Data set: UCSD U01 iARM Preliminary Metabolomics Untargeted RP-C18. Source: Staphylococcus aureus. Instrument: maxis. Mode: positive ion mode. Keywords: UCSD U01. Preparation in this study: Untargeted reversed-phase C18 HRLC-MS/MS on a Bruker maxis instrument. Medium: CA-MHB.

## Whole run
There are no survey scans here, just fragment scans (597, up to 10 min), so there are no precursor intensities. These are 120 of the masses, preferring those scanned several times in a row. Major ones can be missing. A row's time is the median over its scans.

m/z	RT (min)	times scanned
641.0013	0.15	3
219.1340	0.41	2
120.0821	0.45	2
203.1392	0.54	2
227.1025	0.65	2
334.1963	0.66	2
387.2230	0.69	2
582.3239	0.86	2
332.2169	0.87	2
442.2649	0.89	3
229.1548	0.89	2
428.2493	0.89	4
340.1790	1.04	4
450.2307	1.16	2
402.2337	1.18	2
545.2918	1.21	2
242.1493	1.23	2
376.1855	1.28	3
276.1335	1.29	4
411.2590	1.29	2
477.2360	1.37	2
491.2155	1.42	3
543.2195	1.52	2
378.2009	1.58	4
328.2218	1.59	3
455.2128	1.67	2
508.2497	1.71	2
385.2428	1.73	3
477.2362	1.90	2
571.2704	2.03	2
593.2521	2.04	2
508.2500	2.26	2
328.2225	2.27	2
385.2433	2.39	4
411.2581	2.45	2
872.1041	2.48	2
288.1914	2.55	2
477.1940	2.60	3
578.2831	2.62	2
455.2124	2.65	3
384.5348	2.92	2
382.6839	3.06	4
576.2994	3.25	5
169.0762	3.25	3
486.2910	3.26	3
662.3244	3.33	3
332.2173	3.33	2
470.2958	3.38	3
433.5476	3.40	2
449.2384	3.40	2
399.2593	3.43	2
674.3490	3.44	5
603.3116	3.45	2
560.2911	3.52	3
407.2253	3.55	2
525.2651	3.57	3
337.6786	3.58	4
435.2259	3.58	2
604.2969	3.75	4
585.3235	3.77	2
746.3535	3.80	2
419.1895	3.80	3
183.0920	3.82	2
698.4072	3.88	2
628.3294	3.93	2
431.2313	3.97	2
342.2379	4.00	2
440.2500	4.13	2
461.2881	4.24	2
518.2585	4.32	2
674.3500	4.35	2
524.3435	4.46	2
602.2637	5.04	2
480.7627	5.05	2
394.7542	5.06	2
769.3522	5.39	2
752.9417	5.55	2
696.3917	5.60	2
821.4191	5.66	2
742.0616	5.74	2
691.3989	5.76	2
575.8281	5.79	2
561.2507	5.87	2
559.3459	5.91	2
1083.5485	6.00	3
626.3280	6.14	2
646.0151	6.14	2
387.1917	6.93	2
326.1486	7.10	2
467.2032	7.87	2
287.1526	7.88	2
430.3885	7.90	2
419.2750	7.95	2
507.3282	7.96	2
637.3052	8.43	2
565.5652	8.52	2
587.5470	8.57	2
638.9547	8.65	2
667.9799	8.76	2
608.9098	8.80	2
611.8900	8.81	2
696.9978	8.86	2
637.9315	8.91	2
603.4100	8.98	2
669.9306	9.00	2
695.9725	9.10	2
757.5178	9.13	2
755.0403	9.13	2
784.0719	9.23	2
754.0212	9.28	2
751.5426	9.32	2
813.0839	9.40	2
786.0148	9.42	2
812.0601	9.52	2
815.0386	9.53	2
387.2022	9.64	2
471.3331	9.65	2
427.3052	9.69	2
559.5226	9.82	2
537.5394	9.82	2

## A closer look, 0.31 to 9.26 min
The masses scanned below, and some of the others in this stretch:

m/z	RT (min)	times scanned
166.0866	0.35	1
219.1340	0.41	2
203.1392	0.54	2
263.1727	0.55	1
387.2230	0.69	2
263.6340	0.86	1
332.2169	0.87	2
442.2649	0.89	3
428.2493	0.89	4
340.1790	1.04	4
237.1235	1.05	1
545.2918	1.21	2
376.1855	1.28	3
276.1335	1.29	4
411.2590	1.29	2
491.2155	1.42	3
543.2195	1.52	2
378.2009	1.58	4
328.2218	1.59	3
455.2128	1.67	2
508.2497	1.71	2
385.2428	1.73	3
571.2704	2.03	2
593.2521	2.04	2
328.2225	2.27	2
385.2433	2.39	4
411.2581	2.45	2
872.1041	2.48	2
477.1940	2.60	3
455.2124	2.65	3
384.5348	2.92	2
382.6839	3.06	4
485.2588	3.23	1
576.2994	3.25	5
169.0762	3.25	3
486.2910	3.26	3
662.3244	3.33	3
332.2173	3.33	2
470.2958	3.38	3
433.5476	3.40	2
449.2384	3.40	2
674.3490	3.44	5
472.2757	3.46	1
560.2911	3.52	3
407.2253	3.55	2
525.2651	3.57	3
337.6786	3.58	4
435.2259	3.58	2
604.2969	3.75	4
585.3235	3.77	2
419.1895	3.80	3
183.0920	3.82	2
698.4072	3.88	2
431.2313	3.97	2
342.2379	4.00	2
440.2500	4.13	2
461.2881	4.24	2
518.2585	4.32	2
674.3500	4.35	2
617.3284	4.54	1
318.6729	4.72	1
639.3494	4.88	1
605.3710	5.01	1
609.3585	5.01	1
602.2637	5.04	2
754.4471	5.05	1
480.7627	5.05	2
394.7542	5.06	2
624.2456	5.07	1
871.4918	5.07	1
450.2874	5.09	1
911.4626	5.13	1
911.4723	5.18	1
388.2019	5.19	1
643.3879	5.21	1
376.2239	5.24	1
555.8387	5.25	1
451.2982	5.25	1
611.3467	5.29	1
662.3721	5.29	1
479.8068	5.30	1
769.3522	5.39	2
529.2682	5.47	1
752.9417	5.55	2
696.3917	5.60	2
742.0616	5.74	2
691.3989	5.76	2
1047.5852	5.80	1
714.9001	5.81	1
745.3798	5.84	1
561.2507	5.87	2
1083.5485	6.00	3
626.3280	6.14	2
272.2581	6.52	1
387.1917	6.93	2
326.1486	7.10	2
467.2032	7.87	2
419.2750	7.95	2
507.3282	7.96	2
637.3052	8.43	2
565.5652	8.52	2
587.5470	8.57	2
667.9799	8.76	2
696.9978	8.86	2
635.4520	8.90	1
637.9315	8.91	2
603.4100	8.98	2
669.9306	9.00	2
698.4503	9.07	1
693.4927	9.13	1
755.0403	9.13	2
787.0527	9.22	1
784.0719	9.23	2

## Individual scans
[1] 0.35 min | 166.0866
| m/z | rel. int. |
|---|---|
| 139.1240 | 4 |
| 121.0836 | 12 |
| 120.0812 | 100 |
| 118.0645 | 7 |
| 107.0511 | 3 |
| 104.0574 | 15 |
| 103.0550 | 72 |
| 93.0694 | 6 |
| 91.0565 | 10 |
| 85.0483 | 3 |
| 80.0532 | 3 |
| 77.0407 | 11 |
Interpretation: [M+H]+ of C9H11NO2; a weak lead is Phenylalanine, NC(Cc1ccccc1)C(=O)O or something close to it.
Ranked candidates for C9H11NO2 [M+H]+:
- Phenylalanine, NC(Cc1ccccc1)C(=O)O (0.21)
- none of these (0.79)
Peaks:
- m/z 77.0407 C6H5+
- m/z 93.0694 C7H9+
- m/z 103.0550 C8H7+
- m/z 118.0645 C8H8N+
- m/z 120.0812 C8H10N+

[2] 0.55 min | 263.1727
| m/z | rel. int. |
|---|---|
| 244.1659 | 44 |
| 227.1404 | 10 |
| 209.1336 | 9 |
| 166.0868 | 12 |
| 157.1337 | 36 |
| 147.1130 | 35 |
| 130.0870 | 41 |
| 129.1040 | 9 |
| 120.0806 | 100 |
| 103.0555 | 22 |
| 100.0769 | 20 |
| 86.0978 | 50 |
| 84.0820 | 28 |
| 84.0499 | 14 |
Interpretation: Small ions: 86.0978 C5H12N+, 84.0820 C5H10N+. Commonly read as 86.0978 (leucine or isoleucine immonium), 84.0820 (lysine or pipecolate immonium), though other structures fit. No formula scored well. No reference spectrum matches.

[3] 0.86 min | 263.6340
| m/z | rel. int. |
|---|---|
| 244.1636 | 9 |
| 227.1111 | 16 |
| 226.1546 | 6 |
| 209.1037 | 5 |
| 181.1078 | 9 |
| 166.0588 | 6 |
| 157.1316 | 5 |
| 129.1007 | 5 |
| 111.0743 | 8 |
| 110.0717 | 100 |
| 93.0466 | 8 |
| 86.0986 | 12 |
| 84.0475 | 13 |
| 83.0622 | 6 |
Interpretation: No formula scored well. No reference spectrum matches.

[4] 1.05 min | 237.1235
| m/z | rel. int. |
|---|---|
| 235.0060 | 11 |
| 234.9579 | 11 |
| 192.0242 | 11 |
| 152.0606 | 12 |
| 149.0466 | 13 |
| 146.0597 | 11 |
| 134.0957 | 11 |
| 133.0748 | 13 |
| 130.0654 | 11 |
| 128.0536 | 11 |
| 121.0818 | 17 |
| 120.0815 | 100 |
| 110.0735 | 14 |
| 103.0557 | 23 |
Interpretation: Ion C12H17N2O3+, likely [M+H]+ of C12H16N2O3; structure open. Class: Carboxylic acids and derivatives.
Ranked candidates for C12H16N2O3 [M+H]+:
- beta-Ala-Phe, NCCC(=O)NC(Cc1ccccc1)C(=O)O (0.15)
- none of these (0.85)
Peaks:
- m/z 103.0557 C8H7+
- m/z 120.0815 C8H10N+
- m/z 130.0654 C9H8N+
- m/z 133.0748 C8H9N2+
- m/z 134.0957 C9H12N+
- m/z 146.0597 C9H8NO+

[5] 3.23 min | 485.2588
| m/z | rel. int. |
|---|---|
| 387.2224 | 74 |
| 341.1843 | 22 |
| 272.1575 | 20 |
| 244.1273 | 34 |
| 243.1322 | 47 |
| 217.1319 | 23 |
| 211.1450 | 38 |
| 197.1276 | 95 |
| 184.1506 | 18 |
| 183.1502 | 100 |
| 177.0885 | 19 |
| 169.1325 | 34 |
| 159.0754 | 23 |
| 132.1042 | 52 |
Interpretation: Small ions: 132.1042 C6H14NO2+. No formula scored well. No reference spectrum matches.

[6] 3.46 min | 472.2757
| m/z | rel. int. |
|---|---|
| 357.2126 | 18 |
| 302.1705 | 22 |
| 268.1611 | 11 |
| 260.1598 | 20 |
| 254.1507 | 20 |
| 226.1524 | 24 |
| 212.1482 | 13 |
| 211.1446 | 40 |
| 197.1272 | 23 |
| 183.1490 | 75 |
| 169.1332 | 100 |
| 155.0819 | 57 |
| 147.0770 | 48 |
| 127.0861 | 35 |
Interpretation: Ion C21H38N5O7+, likely [M+H]+ of C21H37N5O7; structure open. Class: Polypeptides.
Peaks:
- m/z 127.0861 C6H11N2O+
- m/z 147.0770 C5H11N2O3+
- m/z 155.0819 C7H11N2O2+
- m/z 169.1332 C9H17N2O+
- m/z 183.1490 C10H19N2O+
- m/z 211.1446 C11H19N2O2+
- m/z 226.1524 C6H20N5O4+
- m/z 254.1507 C12H20N3O3+
- m/z 260.1598 C11H22N3O4+
- m/z 268.1611 C8H22N5O5+
- m/z 357.2126 C16H29N4O5+

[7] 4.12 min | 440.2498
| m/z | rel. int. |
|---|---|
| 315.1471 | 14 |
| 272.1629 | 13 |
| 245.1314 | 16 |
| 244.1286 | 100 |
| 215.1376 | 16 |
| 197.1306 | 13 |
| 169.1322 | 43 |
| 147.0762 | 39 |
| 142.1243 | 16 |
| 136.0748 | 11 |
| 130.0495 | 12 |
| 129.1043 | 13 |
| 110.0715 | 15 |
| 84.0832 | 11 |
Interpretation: Small ions: 129.1043 C6H13N2O+. No formula scored well. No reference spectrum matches.

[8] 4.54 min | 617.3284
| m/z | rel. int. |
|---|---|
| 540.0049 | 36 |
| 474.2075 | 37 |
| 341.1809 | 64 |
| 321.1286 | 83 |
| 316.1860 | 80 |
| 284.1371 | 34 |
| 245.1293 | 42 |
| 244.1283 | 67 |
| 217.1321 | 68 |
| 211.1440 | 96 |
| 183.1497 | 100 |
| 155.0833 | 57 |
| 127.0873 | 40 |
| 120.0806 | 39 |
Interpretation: Ion C30H45N6O8+, likely [M+H]+ of C30H44N6O8; structure open. Class: Polypeptides. A better scan would help confirm this.
Peaks:
- m/z 120.0806 C8H10N+
- m/z 127.0873 C6H11N2O+
- m/z 155.0833 C7H11N2O2+
- m/z 183.1497 C10H19N2O+
- m/z 211.1440 C11H19N2O2+
- m/z 245.1293 C14H17N2O2+
- m/z 474.2075 C27H28N3O5+

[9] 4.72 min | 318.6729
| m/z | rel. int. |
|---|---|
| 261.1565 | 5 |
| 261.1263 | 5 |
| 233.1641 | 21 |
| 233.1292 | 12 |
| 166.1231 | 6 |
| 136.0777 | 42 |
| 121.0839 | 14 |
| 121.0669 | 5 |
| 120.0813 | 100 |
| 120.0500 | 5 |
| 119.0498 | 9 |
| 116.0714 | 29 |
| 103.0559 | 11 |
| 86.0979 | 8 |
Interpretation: Small ions: 116.0714 C5H10NO2+, 86.0979 C5H12N+. No formula scored well. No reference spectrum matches.

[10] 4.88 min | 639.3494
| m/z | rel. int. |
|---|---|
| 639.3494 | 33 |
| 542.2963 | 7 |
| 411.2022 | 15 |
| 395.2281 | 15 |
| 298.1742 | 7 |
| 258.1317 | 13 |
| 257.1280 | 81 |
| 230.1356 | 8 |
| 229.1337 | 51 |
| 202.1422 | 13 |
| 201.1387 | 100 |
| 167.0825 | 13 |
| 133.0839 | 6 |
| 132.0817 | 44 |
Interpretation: Ion C33H47N6O7+, likely [M+H]+ of C33H46N6O7; structure open.
Peaks:
- m/z 132.0817 C9H10N+
- m/z 167.0825 C8H11N2O2+
- m/z 201.1387 C13H17N2+
- m/z 229.1337 C14H17N2O+
- m/z 542.2963 C28H40N5O6+
- m/z 639.3494 precursor

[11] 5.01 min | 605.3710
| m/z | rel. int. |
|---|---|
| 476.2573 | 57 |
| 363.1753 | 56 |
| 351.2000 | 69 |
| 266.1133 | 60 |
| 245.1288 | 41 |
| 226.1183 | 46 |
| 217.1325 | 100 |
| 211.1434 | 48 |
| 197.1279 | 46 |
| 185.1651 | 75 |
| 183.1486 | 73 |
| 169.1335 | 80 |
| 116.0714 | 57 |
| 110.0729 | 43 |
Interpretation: Small ions: 116.0714 C5H10NO2+. No formula scored well. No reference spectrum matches.

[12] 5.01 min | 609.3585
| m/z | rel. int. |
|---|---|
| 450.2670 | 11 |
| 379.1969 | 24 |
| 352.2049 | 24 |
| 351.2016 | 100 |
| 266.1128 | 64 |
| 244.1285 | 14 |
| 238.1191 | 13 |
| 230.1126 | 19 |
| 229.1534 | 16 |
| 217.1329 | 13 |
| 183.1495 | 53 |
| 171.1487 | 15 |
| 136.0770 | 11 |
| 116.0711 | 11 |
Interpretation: Small ions: 116.0711 C5H10NO2+. No formula scored well. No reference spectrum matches.

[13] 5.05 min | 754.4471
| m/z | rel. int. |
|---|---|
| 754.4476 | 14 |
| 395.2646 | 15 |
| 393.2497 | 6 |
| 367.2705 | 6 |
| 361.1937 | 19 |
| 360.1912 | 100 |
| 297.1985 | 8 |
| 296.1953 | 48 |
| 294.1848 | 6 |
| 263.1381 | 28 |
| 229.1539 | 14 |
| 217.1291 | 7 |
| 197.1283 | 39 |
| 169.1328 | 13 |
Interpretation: Ion C39H60N7O8+, likely [M+H]+ of C39H59N7O8; structure open. Class: Polypeptides.
Ranked candidates for C39H59N7O8 [M+H]+:
- CC(C)C(N)C(=O)N1CCCC1C(=O)NC(C(=O)NC(C(=O)N1CCCC1C(=O)N1CCCC1C(=O)NC(Cc1ccccc1)C(=O)O)C(C)C)C(C)C (in silico) (0.12)
- none of these (0.88)
Peaks:
- m/z 197.1283 C10H17N2O2+
- m/z 217.1291 C8H17N4O3+
- m/z 229.1539 C11H21N2O3+
- m/z 754.4476 precursor

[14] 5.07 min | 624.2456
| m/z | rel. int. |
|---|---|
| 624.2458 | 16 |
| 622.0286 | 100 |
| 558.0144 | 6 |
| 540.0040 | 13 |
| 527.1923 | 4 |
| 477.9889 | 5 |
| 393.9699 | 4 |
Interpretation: The ion is C29H39N5NaO7S+. This ion alone may not settle the call. Some main peaks are unassigned, so the spectrum may be mixed.

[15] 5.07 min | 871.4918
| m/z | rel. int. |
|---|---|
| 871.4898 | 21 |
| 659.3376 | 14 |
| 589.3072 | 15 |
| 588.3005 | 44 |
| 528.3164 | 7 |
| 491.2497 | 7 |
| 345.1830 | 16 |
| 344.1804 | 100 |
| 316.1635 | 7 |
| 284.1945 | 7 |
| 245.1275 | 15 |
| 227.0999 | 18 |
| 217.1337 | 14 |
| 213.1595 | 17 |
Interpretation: Ion C43H67N8O11+, likely [M+H]+ of C43H66N8O11; structure open.
Peaks:
- m/z 217.1337 C13H17N2O+
- m/z 284.1945 C9H26N5O5+
- m/z 871.4898 precursor

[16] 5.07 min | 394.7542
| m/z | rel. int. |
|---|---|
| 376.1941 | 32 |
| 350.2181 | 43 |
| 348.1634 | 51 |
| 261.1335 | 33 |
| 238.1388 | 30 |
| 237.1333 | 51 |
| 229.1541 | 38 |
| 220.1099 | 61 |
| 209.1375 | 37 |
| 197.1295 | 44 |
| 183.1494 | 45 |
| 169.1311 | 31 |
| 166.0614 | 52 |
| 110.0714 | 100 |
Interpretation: No formula scored well. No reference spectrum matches.

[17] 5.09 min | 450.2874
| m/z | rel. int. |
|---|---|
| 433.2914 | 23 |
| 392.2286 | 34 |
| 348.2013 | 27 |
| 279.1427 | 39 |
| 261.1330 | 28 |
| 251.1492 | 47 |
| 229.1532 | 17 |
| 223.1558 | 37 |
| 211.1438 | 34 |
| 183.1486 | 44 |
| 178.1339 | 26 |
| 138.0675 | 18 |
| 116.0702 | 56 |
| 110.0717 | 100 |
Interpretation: Small ions: 116.0702 C5H10NO2+. No formula scored well. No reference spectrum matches.

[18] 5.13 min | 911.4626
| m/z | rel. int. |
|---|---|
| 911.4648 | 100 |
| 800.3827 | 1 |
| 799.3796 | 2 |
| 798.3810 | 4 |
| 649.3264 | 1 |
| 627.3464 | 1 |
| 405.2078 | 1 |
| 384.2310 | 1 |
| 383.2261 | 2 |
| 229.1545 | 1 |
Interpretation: Best ion formula, uncertain: C46H64N8NaO10+.
Ranked candidates for C46H64N8O10 [M+Na]+:
- CCC(C)C(NC(=O)C1CCCN1C(=O)CNC(=O)C1CCCN1C(=O)C(Cc1ccccc1)NC(=O)C1CCCN1C(=O)C(Cc1ccc(O)cc1)NC(=O)C(N)C(C)C)C(=O)O (0.28)
- CC(C)CC(NC(=O)C1CCCN1C(=O)CNC(=O)C1CCCN1C(=O)C(Cc1ccccc1)NC(=O)C1CCCN1C(=O)C(Cc1ccc(O)cc1)NC(=O)C(N)C(C)C)C(=O)O (in silico) (0.04)
- none of these (0.68)

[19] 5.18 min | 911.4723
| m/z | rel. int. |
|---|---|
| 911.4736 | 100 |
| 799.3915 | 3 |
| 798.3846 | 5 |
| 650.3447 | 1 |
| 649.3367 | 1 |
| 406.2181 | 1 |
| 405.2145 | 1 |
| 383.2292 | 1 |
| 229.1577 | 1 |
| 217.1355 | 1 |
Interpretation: Ion C46H64N8NaO10+, likely [M+Na]+ of C46H64N8O10; structure open. This ion alone may not settle the call.
Peaks:
- m/z 217.1355 C13H17N2O+
- m/z 911.4736 precursor

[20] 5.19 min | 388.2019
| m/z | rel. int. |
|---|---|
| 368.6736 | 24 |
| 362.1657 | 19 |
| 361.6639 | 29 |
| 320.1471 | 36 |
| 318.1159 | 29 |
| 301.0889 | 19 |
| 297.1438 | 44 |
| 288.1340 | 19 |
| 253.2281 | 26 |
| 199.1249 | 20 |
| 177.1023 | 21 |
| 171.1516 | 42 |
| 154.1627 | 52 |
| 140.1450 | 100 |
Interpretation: Small ions: 171.1516 C9H19N2O+, 140.1450 C9H18N+. No formula scored well. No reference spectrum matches.

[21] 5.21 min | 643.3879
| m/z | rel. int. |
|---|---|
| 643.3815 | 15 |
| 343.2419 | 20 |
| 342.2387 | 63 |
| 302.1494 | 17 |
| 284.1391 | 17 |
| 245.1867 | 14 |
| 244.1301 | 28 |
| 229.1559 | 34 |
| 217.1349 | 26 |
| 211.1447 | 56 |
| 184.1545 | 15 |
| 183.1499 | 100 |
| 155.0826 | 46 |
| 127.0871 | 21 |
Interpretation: Ion C33H51N6O7+, likely [M+H]+ of C33H50N6O7; structure open. Class: Polypeptides.
Ranked candidates for C33H50N6O7 [M+H]+:
- CCC(C)C(NC(=O)C(NC(=O)C1CCCN1C(=O)C(Cc1ccccc1)NC(=O)C1CCCN1C(=O)CN)C(C)CC)C(=O)O (0.09)
- CCC(C)C(NC(=O)C1CCCN1C(=O)C(Cc1ccccc1)NC(=O)C1CCCN1C(=O)CN)C(=O)NC(CC(C)C)C(=O)O (0.03)
- none of these (0.88)
Peaks:
- m/z 127.0871 C6H11N2O+
- m/z 155.0826 C7H11N2O2+
- m/z 183.1499 C10H19N2O+
- m/z 211.1447 C11H19N2O2+
- m/z 217.1349 C13H17N2O+
- m/z 229.1559 C11H21N2O3+
- m/z 244.1301 C10H18N3O4+
- m/z 245.1867 C12H25N2O3+
- m/z 643.3815 precursor

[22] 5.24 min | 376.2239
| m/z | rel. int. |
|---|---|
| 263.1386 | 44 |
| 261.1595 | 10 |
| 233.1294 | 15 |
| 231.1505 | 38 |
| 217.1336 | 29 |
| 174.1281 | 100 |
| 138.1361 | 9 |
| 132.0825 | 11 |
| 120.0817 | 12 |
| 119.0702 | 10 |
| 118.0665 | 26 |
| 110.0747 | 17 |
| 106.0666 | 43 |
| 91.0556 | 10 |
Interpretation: Best ion formula, uncertain: C20H30N3O4+. Class: Carboxylic acids and derivatives. A better scan would help confirm this.
Peaks:
- m/z 91.0556 C7H7+
- m/z 106.0666 C7H8N+
- m/z 118.0665 C8H8N+
- m/z 120.0817 C8H10N+
- m/z 132.0825 C9H10N+
- m/z 174.1281 C12H16N+
- m/z 217.1336 C13H17N2O+
- m/z 231.1505 C14H19N2O+
- m/z 233.1294 C13H17N2O2+
- m/z 261.1595 C15H21N2O2+
- m/z 263.1386 C14H19N2O3+

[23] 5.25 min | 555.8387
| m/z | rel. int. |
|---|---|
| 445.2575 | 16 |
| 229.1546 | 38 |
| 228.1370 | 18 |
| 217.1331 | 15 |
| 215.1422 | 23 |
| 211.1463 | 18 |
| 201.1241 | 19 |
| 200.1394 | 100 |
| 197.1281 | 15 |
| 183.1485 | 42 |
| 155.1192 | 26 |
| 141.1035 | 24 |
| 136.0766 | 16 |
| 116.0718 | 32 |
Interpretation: Small ions: 116.0718 C5H10NO2+. No formula scored well. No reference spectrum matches.

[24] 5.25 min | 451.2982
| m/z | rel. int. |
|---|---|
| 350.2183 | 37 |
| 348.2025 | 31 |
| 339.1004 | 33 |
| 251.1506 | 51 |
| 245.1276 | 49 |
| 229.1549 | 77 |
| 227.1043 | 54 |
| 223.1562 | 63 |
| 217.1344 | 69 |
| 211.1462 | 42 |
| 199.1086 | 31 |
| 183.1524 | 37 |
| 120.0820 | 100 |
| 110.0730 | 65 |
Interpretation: No formula scored well. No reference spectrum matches.

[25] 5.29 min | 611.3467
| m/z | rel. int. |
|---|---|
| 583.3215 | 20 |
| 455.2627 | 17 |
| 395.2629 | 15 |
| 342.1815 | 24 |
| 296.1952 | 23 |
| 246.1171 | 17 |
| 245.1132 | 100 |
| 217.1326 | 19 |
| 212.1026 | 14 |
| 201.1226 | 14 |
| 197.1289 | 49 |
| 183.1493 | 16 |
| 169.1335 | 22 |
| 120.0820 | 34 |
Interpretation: Neutral losses: C2H4 to 583.3215. No formula scored well. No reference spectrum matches.

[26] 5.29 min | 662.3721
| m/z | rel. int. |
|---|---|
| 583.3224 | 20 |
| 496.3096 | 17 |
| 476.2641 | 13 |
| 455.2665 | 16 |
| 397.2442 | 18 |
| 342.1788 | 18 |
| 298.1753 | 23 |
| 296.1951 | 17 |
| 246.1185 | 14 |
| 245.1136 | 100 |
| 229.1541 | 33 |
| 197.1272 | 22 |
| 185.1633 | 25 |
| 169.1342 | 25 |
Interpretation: No formula scored well. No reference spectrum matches.

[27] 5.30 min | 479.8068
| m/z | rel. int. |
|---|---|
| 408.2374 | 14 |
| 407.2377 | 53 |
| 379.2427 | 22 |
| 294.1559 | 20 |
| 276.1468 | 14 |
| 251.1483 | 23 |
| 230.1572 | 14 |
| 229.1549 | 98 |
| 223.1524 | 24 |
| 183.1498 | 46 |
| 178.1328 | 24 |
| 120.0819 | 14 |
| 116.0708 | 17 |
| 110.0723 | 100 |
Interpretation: Small ions: 116.0708 C5H10NO2+. No formula scored well. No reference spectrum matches.

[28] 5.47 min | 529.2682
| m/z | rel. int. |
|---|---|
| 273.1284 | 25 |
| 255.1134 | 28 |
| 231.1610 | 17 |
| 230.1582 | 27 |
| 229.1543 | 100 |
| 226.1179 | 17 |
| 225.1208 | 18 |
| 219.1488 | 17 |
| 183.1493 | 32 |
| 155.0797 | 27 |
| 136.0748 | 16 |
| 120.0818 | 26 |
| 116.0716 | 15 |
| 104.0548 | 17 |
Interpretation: Small ions: 120.0818 C8H10N+, 116.0716 C5H10NO2+. Commonly read as 120.0818 (phenylalanine immonium), though other structures fit. No formula scored well. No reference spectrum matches.

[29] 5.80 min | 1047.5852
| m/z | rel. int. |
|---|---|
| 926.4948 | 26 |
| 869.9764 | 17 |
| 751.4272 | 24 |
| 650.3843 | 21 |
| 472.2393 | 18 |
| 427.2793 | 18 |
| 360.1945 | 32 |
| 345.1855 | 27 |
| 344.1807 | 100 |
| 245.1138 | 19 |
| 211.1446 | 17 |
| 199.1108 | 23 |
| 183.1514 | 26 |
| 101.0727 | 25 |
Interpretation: Small ions: 101.0727 C4H9N2O+. No formula scored well. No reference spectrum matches.

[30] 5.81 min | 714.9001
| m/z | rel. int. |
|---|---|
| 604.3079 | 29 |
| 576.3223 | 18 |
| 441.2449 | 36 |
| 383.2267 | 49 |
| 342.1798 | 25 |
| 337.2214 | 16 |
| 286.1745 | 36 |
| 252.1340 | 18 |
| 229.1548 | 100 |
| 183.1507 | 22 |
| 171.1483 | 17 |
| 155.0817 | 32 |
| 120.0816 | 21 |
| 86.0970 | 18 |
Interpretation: Small ions: 120.0816 C8H10N+, 86.0970 C5H12N+. Commonly read as 120.0816 (phenylalanine immonium), 86.0970 (leucine or isoleucine immonium), though other structures fit. No formula scored well. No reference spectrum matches.

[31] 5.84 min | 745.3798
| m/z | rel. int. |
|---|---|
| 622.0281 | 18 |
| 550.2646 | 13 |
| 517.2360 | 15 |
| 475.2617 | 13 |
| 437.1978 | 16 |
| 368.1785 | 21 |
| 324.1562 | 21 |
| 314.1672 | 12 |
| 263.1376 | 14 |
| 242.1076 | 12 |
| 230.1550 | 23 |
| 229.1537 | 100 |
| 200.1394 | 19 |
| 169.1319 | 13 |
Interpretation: No formula scored well. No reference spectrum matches.

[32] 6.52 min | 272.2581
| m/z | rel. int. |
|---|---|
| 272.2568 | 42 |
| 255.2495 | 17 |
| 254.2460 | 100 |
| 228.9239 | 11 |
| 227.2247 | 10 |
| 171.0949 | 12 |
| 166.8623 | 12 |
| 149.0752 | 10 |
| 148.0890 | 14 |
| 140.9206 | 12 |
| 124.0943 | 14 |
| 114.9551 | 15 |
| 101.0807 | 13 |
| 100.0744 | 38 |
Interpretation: Best ion formula, uncertain: C16H34NO2+.
Peaks:
- m/z 100.0744 C5H10NO+
- m/z 254.2460 C16H32NO+
- m/z 272.2568 precursor

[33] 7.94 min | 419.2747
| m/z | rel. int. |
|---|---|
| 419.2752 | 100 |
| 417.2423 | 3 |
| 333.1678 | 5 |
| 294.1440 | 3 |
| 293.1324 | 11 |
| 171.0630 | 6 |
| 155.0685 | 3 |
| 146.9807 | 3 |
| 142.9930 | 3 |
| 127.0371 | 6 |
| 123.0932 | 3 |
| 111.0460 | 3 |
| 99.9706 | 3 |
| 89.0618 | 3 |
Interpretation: Small ions: 123.0932 C7H11N2+, 111.0460 C6H7O2+, 89.0618 C4H9O2+. Commonly read as 89.0618 (polyethylene glycol unit), though other structures fit. No formula scored well. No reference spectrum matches.

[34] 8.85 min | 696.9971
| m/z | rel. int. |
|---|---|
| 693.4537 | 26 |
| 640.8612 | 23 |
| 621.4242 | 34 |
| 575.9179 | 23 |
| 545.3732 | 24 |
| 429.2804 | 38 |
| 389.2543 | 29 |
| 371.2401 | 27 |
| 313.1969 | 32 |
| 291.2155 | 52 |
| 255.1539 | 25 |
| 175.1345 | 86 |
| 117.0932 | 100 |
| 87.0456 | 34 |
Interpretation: Small ions: 117.0932 C6H13O2+, 87.0456 C4H7O2+. No formula scored well. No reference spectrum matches.

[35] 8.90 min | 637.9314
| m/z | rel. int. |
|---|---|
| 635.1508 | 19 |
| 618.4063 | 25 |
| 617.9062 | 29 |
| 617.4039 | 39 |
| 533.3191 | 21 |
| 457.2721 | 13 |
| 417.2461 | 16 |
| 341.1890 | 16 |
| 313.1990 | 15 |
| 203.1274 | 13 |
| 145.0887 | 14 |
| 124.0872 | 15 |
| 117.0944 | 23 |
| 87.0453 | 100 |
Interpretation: Small ions: 87.0453 C4H7O2+. No formula scored well. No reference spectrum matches.

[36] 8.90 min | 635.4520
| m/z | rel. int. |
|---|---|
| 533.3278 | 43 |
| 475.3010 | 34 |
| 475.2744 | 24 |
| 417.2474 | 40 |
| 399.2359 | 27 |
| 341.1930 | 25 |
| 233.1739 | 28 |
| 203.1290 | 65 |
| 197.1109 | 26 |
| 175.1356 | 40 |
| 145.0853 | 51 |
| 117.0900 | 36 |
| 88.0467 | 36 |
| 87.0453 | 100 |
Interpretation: Small ions: 87.0453 C4H7O2+. No formula scored well. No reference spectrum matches.

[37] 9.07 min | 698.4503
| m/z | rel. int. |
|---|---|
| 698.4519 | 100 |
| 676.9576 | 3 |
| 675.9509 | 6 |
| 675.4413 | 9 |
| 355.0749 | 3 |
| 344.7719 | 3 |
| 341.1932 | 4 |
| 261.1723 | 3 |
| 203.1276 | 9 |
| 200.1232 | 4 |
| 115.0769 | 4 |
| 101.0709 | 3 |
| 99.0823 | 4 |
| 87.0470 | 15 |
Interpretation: Reads as siloxane background ion. A better scan would help confirm this.

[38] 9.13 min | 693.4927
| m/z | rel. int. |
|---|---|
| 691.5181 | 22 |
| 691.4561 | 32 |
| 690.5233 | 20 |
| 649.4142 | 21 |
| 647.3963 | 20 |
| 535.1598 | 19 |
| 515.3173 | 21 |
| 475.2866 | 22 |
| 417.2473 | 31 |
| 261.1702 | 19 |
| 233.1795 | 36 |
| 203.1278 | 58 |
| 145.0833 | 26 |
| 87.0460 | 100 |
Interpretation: Small ions: 87.0460 C4H7O2+. No formula scored well. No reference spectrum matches.

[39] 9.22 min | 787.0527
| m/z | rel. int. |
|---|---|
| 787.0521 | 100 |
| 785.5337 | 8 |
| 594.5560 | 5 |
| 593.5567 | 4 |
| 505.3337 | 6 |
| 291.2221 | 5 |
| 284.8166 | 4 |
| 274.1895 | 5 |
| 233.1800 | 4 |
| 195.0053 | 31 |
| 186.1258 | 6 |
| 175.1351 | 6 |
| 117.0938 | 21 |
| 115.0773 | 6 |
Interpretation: Small ions: 115.0773 C6H11O2+. No formula scored well. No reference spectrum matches.

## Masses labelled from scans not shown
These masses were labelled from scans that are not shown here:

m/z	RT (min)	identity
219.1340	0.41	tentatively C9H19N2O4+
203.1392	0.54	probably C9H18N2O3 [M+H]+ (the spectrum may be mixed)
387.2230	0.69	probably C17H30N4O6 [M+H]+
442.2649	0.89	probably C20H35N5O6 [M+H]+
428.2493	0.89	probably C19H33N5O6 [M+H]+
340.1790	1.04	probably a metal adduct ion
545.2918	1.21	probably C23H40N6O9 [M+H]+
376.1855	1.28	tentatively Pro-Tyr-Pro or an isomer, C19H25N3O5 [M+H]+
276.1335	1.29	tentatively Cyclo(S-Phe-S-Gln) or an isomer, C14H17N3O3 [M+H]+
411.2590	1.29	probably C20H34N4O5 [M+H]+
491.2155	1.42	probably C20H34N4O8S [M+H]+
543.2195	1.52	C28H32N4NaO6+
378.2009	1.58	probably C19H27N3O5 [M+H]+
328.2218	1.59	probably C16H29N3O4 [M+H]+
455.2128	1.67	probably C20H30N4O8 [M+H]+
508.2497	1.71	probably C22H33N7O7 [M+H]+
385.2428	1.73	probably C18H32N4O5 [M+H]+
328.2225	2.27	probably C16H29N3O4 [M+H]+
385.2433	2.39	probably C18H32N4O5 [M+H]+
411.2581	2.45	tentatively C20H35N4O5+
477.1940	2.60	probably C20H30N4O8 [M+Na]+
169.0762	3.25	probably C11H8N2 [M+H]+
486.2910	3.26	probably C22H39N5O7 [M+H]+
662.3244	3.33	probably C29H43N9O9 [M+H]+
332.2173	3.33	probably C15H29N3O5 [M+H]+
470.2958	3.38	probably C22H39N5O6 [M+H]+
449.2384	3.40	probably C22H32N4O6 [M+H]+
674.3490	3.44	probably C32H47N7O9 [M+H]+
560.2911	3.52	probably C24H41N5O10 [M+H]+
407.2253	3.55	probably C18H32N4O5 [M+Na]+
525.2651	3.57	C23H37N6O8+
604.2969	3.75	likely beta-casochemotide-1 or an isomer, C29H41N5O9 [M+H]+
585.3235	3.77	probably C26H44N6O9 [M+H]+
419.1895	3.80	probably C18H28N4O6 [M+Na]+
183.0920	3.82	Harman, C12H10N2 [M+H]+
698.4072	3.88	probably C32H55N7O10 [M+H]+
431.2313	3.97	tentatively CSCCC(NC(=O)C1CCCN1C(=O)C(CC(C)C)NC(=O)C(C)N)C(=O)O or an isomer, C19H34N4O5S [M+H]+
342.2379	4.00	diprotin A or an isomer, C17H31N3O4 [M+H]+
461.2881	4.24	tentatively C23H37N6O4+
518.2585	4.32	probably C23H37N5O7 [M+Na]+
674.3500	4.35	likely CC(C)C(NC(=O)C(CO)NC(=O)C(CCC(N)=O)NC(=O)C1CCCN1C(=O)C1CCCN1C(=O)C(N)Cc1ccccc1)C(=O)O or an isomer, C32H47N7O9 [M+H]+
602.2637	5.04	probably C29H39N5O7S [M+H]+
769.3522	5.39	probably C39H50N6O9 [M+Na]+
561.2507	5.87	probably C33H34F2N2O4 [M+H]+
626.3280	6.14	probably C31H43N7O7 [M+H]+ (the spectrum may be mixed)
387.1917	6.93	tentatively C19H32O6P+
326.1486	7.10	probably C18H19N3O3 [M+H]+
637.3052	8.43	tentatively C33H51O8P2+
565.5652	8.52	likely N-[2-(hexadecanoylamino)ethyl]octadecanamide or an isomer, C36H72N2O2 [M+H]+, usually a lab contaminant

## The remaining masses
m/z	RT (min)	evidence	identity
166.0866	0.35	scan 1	tentatively Phenylalanine or an isomer, C9H11NO2 [M+H]+
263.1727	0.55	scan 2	not assigned
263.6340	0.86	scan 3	not assigned
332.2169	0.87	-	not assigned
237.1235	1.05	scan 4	probably C12H16N2O3 [M+H]+
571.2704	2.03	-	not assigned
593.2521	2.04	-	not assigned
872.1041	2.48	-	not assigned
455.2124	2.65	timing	probably [M+H]+ of the molecule that gives 477.1940 (C20H30N4O8)
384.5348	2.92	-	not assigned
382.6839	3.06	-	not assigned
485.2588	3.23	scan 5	not assigned
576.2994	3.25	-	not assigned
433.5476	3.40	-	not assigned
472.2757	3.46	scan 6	probably C21H37N5O7 [M+H]+
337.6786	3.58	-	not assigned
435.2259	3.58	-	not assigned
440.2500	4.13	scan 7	not assigned
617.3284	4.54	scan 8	probably C30H44N6O8 [M+H]+
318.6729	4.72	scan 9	not assigned
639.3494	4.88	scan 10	probably C33H46N6O7 [M+H]+
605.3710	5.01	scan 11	not assigned
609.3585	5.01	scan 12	not assigned
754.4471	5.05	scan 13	probably C39H59N7O8 [M+H]+
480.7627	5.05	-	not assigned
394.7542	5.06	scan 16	not assigned
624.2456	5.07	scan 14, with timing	probably [M+Na]+ of the molecule that gives 602.2637 (C29H39N5O7S)
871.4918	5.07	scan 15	probably C43H66N8O11 [M+H]+
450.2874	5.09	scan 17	not assigned
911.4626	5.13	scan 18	tentatively C46H64N8NaO10+
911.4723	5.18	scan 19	probably C46H64N8O10 [M+Na]+
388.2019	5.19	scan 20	not assigned
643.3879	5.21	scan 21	probably C33H50N6O7 [M+H]+
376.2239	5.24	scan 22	tentatively C20H30N3O4+
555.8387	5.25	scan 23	not assigned
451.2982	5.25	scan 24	not assigned
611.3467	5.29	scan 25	not assigned
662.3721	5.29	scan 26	not assigned
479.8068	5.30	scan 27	not assigned
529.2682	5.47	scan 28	not assigned
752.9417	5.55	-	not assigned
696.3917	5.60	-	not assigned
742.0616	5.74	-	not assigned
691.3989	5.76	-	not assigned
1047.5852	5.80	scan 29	not assigned
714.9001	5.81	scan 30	not assigned
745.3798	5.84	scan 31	not assigned
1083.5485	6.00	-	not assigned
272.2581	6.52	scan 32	tentatively C16H34NO2+
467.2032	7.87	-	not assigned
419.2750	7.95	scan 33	not assigned
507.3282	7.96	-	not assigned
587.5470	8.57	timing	probably [M+Na]+ of the molecule that gives 565.5652 (likely N-[2-(hexadecanoylamino)ethyl]octadecanamide or an isomer), usually a lab contaminant
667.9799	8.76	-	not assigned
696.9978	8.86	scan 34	not assigned
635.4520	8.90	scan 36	not assigned
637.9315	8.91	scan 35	not assigned
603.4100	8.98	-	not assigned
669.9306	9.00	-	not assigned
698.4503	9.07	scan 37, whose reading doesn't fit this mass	not assigned
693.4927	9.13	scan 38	not assigned
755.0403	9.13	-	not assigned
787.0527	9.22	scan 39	not assigned
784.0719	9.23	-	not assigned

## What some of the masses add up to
- At 2.60 min, 2 masses probably come from one molecule, C20H30N4O8: 477.1940 [M+Na]+ and 455.2124 [M+H]+.
- At 5.04 min, 2 masses probably come from one molecule, C29H39N5O7S: 602.2637 [M+H]+ and 624.2456 [M+Na]+.
- At 8.52 min, 2 masses probably come from one molecule, likely N-[2-(hexadecanoylamino)ethyl]octadecanamide or an isomer (C36H72N2O2), usually a lab contaminant: 565.5652 [M+H]+ and 587.5470 [M+Na]+.